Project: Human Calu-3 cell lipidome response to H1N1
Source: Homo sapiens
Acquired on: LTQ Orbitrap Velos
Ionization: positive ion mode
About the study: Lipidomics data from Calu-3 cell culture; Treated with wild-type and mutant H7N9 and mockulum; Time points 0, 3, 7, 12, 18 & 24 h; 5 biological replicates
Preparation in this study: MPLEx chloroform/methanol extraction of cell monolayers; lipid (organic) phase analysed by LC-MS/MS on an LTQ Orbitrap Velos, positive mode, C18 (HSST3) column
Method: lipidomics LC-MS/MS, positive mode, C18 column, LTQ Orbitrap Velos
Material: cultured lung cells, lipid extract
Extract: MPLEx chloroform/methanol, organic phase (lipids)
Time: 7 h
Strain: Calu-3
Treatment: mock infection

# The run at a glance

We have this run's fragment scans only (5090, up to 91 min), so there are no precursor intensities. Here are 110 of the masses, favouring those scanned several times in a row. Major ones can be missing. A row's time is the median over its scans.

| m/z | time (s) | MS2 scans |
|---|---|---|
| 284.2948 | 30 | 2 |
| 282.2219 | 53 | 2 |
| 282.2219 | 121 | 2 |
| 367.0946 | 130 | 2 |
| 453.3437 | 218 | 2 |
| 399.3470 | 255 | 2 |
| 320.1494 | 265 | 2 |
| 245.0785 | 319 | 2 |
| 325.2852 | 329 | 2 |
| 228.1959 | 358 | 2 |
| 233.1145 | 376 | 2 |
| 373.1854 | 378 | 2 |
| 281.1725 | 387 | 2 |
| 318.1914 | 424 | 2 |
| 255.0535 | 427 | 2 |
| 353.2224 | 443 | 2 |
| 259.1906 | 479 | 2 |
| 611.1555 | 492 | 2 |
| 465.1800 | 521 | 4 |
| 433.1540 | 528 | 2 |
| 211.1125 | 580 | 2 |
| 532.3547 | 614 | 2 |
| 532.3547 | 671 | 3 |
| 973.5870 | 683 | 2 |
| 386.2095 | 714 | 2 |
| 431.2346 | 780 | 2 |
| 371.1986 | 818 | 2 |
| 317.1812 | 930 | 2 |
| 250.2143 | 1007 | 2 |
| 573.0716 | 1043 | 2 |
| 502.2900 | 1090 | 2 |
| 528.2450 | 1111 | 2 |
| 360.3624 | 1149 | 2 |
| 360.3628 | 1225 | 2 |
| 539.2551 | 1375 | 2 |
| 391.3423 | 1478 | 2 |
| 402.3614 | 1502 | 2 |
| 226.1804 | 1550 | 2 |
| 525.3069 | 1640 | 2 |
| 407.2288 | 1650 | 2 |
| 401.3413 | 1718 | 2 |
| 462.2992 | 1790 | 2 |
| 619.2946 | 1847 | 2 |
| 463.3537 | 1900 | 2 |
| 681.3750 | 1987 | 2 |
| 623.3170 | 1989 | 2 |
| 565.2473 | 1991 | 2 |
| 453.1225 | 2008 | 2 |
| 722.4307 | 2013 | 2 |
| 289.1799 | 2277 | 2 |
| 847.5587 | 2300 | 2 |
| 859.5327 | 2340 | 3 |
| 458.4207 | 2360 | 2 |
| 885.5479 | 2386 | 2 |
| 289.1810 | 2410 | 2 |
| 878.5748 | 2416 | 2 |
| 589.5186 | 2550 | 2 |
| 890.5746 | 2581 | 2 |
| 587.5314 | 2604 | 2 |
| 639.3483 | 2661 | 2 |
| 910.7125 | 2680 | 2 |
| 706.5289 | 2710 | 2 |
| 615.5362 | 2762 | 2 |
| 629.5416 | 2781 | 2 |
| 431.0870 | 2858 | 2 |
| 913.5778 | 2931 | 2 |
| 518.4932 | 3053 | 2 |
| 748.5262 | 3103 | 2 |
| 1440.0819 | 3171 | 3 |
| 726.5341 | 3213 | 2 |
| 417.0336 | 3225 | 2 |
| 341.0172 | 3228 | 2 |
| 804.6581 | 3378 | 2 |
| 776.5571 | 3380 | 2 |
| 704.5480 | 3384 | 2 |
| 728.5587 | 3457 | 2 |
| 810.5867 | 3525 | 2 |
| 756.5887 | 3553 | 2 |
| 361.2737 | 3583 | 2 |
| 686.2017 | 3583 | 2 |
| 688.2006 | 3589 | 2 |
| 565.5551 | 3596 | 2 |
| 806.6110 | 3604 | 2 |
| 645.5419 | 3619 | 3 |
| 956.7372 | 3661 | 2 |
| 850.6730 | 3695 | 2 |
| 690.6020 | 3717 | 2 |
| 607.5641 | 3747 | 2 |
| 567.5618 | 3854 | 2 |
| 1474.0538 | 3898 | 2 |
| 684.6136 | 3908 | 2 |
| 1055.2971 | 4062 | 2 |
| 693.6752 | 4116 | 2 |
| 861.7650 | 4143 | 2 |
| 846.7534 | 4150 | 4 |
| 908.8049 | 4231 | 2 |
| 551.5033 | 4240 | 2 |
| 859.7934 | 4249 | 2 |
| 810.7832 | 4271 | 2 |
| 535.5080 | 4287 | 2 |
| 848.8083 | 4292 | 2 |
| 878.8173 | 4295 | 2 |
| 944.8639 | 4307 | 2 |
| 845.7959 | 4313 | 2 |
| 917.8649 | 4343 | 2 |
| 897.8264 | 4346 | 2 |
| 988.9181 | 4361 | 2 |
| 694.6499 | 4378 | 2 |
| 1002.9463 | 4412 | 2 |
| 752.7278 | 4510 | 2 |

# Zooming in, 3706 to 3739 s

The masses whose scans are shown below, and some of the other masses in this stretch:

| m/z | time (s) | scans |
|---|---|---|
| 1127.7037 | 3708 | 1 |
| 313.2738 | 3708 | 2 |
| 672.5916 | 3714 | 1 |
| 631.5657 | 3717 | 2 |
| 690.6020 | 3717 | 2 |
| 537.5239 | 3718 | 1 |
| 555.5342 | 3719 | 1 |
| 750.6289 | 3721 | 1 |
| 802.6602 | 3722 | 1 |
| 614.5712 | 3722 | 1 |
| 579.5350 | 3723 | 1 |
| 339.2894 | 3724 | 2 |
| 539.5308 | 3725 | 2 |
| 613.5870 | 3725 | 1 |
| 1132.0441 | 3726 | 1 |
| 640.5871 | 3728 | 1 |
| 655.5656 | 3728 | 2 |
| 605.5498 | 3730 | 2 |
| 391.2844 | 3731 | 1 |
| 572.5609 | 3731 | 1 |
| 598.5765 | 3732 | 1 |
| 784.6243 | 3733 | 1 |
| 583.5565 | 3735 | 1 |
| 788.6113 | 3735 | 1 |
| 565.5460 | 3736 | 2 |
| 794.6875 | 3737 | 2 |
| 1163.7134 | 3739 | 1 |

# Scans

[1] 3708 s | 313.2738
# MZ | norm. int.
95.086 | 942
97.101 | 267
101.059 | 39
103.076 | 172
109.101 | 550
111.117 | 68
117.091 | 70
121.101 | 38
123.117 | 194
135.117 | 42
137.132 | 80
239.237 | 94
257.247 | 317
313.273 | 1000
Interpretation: The ion is C19H37O3+.
Peaks:
95.086: C7H11+
97.101: C7H13+
101.059: C5H9O2+
103.076: C5H11O2+
109.101: C8H13+
111.117: C8H15+
117.091: C6H13O2+
121.101: C9H13+
123.117: C9H15+
135.117: C10H15+
137.132: C10H17+
239.237: C16H31O+ (C3H6O2 lost)
257.247: C16H33O2+ (C3H4O lost)
313.273: C19H37O3+ precursor

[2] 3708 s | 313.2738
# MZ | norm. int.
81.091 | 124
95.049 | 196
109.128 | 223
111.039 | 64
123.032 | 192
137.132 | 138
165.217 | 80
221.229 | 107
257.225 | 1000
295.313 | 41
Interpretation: By mass alone: 137.132 C10H17+, 95.049 C6H7O+. Candidate ion formulas, none certain: C19H37O3+ 0.37.

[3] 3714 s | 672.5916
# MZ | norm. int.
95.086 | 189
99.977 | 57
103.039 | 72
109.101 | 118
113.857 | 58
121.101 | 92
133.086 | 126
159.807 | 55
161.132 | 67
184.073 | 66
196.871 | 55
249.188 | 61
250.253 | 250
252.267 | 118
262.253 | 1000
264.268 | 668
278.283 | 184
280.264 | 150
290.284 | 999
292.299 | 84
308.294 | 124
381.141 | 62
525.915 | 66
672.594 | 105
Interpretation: Tentative composition C43H78NO4+. This scan alone may not settle the call.
Peaks:
95.086: C7H11+
103.039: C4H7O3+
109.101: C8H13+
121.101: C9H13+
161.132: C12H17+
250.253: C17H32N+
252.267: C17H34N+
262.253: C18H32N+
264.268: C18H34N+
278.283: C19H36N+
280.264: C18H34NO+
290.284: C20H36N+
292.299: C20H38N+
308.294: C20H38NO+
672.594: C43H78NO4+ precursor

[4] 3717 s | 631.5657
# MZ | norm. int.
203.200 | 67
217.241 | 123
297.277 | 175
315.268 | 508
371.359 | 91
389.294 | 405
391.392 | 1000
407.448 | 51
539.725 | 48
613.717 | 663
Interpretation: Tentative composition C41H75O4+.
Peaks:
203.200: C12H27O2+
315.268: C22H35O+
391.392: C27H51O+

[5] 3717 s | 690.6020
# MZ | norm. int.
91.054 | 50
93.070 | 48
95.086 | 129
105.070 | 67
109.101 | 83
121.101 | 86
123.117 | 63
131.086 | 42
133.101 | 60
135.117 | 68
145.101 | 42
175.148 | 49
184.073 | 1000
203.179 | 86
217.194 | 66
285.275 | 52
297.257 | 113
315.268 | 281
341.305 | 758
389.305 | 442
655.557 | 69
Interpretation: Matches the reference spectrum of DG 18:0_22:4: C43H76O5, ion [M+NH4]+. Double-bond positions are not determined.
Peaks:
91.054: C7H7+
93.070: C7H9+
95.086: C7H11+
105.070: C8H9+
109.101: C8H13+
121.101: C9H13+
123.117: C9H15+
131.086: C10H11+
133.101: C10H13+
135.117: C10H15+
145.101: C11H13+
175.148: C13H19+
203.179: C15H23+
297.257: C22H33+
315.268: C22H35O+
341.305: C21H41O3+
389.305: C25H41O3+

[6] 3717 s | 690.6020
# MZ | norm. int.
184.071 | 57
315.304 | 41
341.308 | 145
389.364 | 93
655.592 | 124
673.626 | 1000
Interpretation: Likely inorganic or metal-containing ion.

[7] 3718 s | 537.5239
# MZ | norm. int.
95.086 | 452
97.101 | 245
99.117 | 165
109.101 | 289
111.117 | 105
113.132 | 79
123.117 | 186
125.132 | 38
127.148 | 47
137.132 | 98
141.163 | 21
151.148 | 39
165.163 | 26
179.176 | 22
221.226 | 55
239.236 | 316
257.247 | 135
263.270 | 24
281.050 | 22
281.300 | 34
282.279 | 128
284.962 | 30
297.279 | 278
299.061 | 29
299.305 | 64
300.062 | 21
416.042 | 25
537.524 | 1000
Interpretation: Candidate ion formulas, none certain: C35H69O3+ 0.74. Top candidate: [M+H]+ of C35H68O3. Under C35H69O3+: assigned ions: 297.279 C19H37O2+, 257.247 C16H33O2+, 239.236 C16H31O+, 221.226 C16H29+, 165.163 C12H21+, 151.148 C11H19+, 141.163 C10H21+, 137.132 C10H17+, 127.148 C9H19+, 125.132 C9H17+, 123.117 C9H15+, 113.132 C8H17+, 111.117 C8H15+, 109.101 C8H13+, 99.117 C7H15+, 97.101 C7H13+, 95.086 C7H11+.

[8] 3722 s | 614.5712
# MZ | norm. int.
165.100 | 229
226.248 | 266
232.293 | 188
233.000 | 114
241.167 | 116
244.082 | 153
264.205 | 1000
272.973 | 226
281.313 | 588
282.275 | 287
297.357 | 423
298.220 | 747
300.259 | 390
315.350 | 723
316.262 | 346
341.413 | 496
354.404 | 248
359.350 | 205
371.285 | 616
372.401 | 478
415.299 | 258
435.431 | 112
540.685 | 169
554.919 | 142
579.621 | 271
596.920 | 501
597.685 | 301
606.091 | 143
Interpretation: Tentative composition C37H76NO5+. This scan alone may not settle the call. Some main peaks are unassigned, so the spectrum may be mixed.

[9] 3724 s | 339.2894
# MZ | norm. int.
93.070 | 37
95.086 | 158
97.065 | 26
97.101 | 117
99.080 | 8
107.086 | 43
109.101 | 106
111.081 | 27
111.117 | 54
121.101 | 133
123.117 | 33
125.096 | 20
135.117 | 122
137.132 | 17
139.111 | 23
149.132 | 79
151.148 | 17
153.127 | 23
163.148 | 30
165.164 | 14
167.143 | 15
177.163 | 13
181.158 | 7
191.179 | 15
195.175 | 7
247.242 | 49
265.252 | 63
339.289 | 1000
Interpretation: MG 18:1, C21H40O4, [M+H-H2O]+ (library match).
Peaks:
93.070: C7H9+
95.086: C7H11+
97.065: C6H9O+
97.101: C7H13+
99.080: C6H11O+
107.086: C8H11+
109.101: C8H13+
111.081: C7H11O+
111.117: C8H15+
121.101: C9H13+
123.117: C9H15+
125.096: C8H13O+
135.117: C10H15+
137.132: C10H17+
139.111: C9H15O+
149.132: C11H17+
151.148: C11H19+
153.127: C10H17O+
163.148: C12H19+
165.164: C12H21+
167.143: C11H19O+
177.163: C13H21+
181.158: C12H21O+
191.179: C14H23+
195.175: C13H23O+
247.242: C18H31+ (C3H8O3 lost)
265.252: C18H33O+ (C3H6O2 lost)
339.289: C21H39O3+ precursor

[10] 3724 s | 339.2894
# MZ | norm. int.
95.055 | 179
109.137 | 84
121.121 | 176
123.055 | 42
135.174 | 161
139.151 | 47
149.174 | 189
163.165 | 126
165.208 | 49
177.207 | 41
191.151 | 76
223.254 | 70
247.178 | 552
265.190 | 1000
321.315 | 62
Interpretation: The ion is C21H39O3+. This scan alone may not settle the call. Some main peaks are unassigned, so the spectrum may be mixed.

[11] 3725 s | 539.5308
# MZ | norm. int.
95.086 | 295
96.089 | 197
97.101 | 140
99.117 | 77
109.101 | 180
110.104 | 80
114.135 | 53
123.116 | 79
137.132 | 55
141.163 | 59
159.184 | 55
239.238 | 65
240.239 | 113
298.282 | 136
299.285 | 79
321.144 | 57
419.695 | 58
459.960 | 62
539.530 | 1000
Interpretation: By mass alone: 141.163 C10H21+, 137.132 C10H17+, 123.116 C9H15+, 109.101 C8H13+, 99.117 C7H15+, 97.101 C7H13+, 95.086 C7H11+.

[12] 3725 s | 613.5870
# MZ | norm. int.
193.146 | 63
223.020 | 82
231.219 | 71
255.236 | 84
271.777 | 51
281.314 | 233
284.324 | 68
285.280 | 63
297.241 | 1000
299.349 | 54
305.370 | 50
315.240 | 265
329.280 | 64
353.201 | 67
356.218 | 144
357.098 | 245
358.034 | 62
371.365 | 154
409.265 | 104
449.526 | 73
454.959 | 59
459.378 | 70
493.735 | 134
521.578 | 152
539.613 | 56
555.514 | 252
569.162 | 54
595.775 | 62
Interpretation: Candidate ion formulas, none certain: C37H77N2O4+ 0.27.

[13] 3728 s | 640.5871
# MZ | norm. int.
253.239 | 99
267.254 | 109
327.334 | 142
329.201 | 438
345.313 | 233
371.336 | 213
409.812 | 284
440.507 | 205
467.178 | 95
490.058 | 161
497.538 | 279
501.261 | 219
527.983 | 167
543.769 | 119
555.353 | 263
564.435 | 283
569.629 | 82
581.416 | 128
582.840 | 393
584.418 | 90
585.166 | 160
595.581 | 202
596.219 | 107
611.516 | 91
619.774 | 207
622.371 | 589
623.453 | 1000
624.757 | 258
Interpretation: Tentative composition C39H78NO5+.

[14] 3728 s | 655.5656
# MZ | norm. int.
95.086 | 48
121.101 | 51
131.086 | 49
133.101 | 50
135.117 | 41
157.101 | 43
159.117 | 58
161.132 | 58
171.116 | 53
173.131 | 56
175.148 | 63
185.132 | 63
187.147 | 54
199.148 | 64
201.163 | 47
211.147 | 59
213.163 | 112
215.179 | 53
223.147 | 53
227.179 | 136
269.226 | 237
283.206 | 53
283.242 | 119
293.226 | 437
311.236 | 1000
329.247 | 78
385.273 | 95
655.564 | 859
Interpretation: The ion is C43H75O4+. Likely class: Glycerolipids.
Peaks:
95.086: C7H11+
121.101: C9H13+
131.086: C10H11+
133.101: C10H13+
135.117: C10H15+
157.101: C12H13+
159.117: C12H15+
161.132: C12H17+
171.116: C13H15+
175.148: C13H19+
185.132: C14H17+
187.147: C14H19+
199.148: C15H19+
201.163: C15H21+
211.147: C16H19+
213.163: C16H21+
215.179: C16H23+
223.147: C17H19+
227.179: C17H23+
269.226: C20H29+
283.206: C20H27O+
283.242: C21H31+
293.226: C22H29+
311.236: C22H31O+
329.247: C22H33O2+
385.273: C25H37O3+
655.564: C43H75O4+ precursor

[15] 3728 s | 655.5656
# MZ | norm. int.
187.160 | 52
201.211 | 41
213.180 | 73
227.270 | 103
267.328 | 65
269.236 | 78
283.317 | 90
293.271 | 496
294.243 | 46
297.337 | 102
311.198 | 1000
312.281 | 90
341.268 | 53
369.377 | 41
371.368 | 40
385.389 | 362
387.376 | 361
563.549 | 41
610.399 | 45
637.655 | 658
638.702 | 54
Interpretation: The ion is C43H75O4+. This scan alone may not settle the call.

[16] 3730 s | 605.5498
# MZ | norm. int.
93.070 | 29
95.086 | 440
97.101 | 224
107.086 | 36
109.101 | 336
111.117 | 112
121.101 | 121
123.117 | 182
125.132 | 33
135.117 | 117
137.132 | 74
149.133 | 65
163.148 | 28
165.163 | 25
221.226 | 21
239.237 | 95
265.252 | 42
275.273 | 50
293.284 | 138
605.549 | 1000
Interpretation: C39H73O4+; most likely C39H74O5 as [M+H-H2O]+. No structure assigned.
Peaks:
93.070: C7H9+
95.086: C7H11+
97.101: C7H13+
107.086: C8H11+
109.101: C8H13+
111.117: C8H15+
121.101: C9H13+
123.117: C9H15+
125.132: C9H17+
135.117: C10H15+
137.132: C10H17+
149.133: C11H17+
163.148: C12H19+
165.163: C12H21+
221.226: C16H29+
239.237: C16H31O+
265.252: C18H33O+
275.273: C20H35+
293.284: C20H37O+
605.549: C39H73O4+ precursor

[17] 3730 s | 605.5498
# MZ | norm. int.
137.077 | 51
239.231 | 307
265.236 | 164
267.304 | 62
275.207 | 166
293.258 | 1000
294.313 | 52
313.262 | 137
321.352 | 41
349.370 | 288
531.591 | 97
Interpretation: The ion is C39H73O4+. This scan alone may not settle the call.

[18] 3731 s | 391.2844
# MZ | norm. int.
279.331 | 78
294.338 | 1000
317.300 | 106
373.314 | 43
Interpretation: Tentative composition C24H39O4+. This scan alone may not settle the call. Some main peaks are unassigned, so the spectrum may be mixed.

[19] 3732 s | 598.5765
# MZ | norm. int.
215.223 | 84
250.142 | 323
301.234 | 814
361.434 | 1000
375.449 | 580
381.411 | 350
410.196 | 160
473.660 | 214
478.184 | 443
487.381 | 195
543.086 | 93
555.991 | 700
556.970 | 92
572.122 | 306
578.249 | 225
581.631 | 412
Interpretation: Tentative composition C37H76NO4+.

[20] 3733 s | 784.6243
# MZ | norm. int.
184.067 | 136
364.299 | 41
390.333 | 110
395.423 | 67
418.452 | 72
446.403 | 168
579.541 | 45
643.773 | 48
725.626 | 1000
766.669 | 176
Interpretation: Tentative composition C45H87NO7P+. This scan alone may not settle the call.

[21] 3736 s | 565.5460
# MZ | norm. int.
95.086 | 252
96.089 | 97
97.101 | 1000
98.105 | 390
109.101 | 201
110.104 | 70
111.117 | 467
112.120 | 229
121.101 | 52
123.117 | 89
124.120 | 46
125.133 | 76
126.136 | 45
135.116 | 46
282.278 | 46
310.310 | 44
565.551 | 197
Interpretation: By mass alone: 125.133 C9H17+, 123.117 C9H15+, 121.101 C9H13+, 111.117 C8H15+, 109.101 C8H13+, 97.101 C7H13+, 95.086 C7H11+.

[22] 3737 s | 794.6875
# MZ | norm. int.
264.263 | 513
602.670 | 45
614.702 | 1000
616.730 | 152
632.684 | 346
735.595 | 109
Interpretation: Tentative composition C48H92NO7+. This scan alone may not settle the call. Some main peaks are unassigned, so the spectrum may be mixed.

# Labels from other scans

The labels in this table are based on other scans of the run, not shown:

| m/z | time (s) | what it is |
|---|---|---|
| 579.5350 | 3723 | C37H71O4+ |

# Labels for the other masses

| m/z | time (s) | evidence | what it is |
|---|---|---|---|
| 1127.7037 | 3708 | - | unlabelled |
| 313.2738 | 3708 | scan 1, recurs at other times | C19H37O3+ (perhaps background, or a peak's tail) |
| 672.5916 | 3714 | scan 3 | tentatively C43H78NO4+ |
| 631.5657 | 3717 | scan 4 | tentatively C41H75O4+ |
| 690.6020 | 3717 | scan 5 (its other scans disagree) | putatively DG 18:0_22:4, C43H76O5 [M+NH4]+ |
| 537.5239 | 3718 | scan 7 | unlabelled |
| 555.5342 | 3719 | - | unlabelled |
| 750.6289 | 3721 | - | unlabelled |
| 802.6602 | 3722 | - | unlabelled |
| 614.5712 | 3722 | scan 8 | tentatively C37H76NO5+ (the spectrum may be mixed) |
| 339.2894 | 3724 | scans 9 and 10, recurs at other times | putatively MG 18:1, C21H40O4 [M+H-H2O]+ (perhaps background, or a peak's tail) |
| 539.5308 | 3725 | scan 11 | unlabelled |
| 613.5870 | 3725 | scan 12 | unlabelled |
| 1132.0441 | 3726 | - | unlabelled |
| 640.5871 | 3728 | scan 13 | tentatively C39H78NO5+ |
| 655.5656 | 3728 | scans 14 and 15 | C43H75O4+ |
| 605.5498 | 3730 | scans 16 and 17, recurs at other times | probably C39H74O5 [M+H-H2O]+ (perhaps background, or a peak's tail) |
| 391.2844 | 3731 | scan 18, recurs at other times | tentatively C24H39O4+ (the spectrum may be mixed) (perhaps background, or a peak's tail) |
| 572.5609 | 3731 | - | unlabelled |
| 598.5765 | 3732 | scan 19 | tentatively C37H76NO4+ |
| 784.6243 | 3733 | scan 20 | tentatively C45H87NO7P+ |
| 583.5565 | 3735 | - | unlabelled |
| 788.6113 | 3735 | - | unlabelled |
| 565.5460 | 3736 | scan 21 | unlabelled |
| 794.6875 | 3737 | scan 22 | tentatively C48H92NO7+ (the spectrum may be mixed) |
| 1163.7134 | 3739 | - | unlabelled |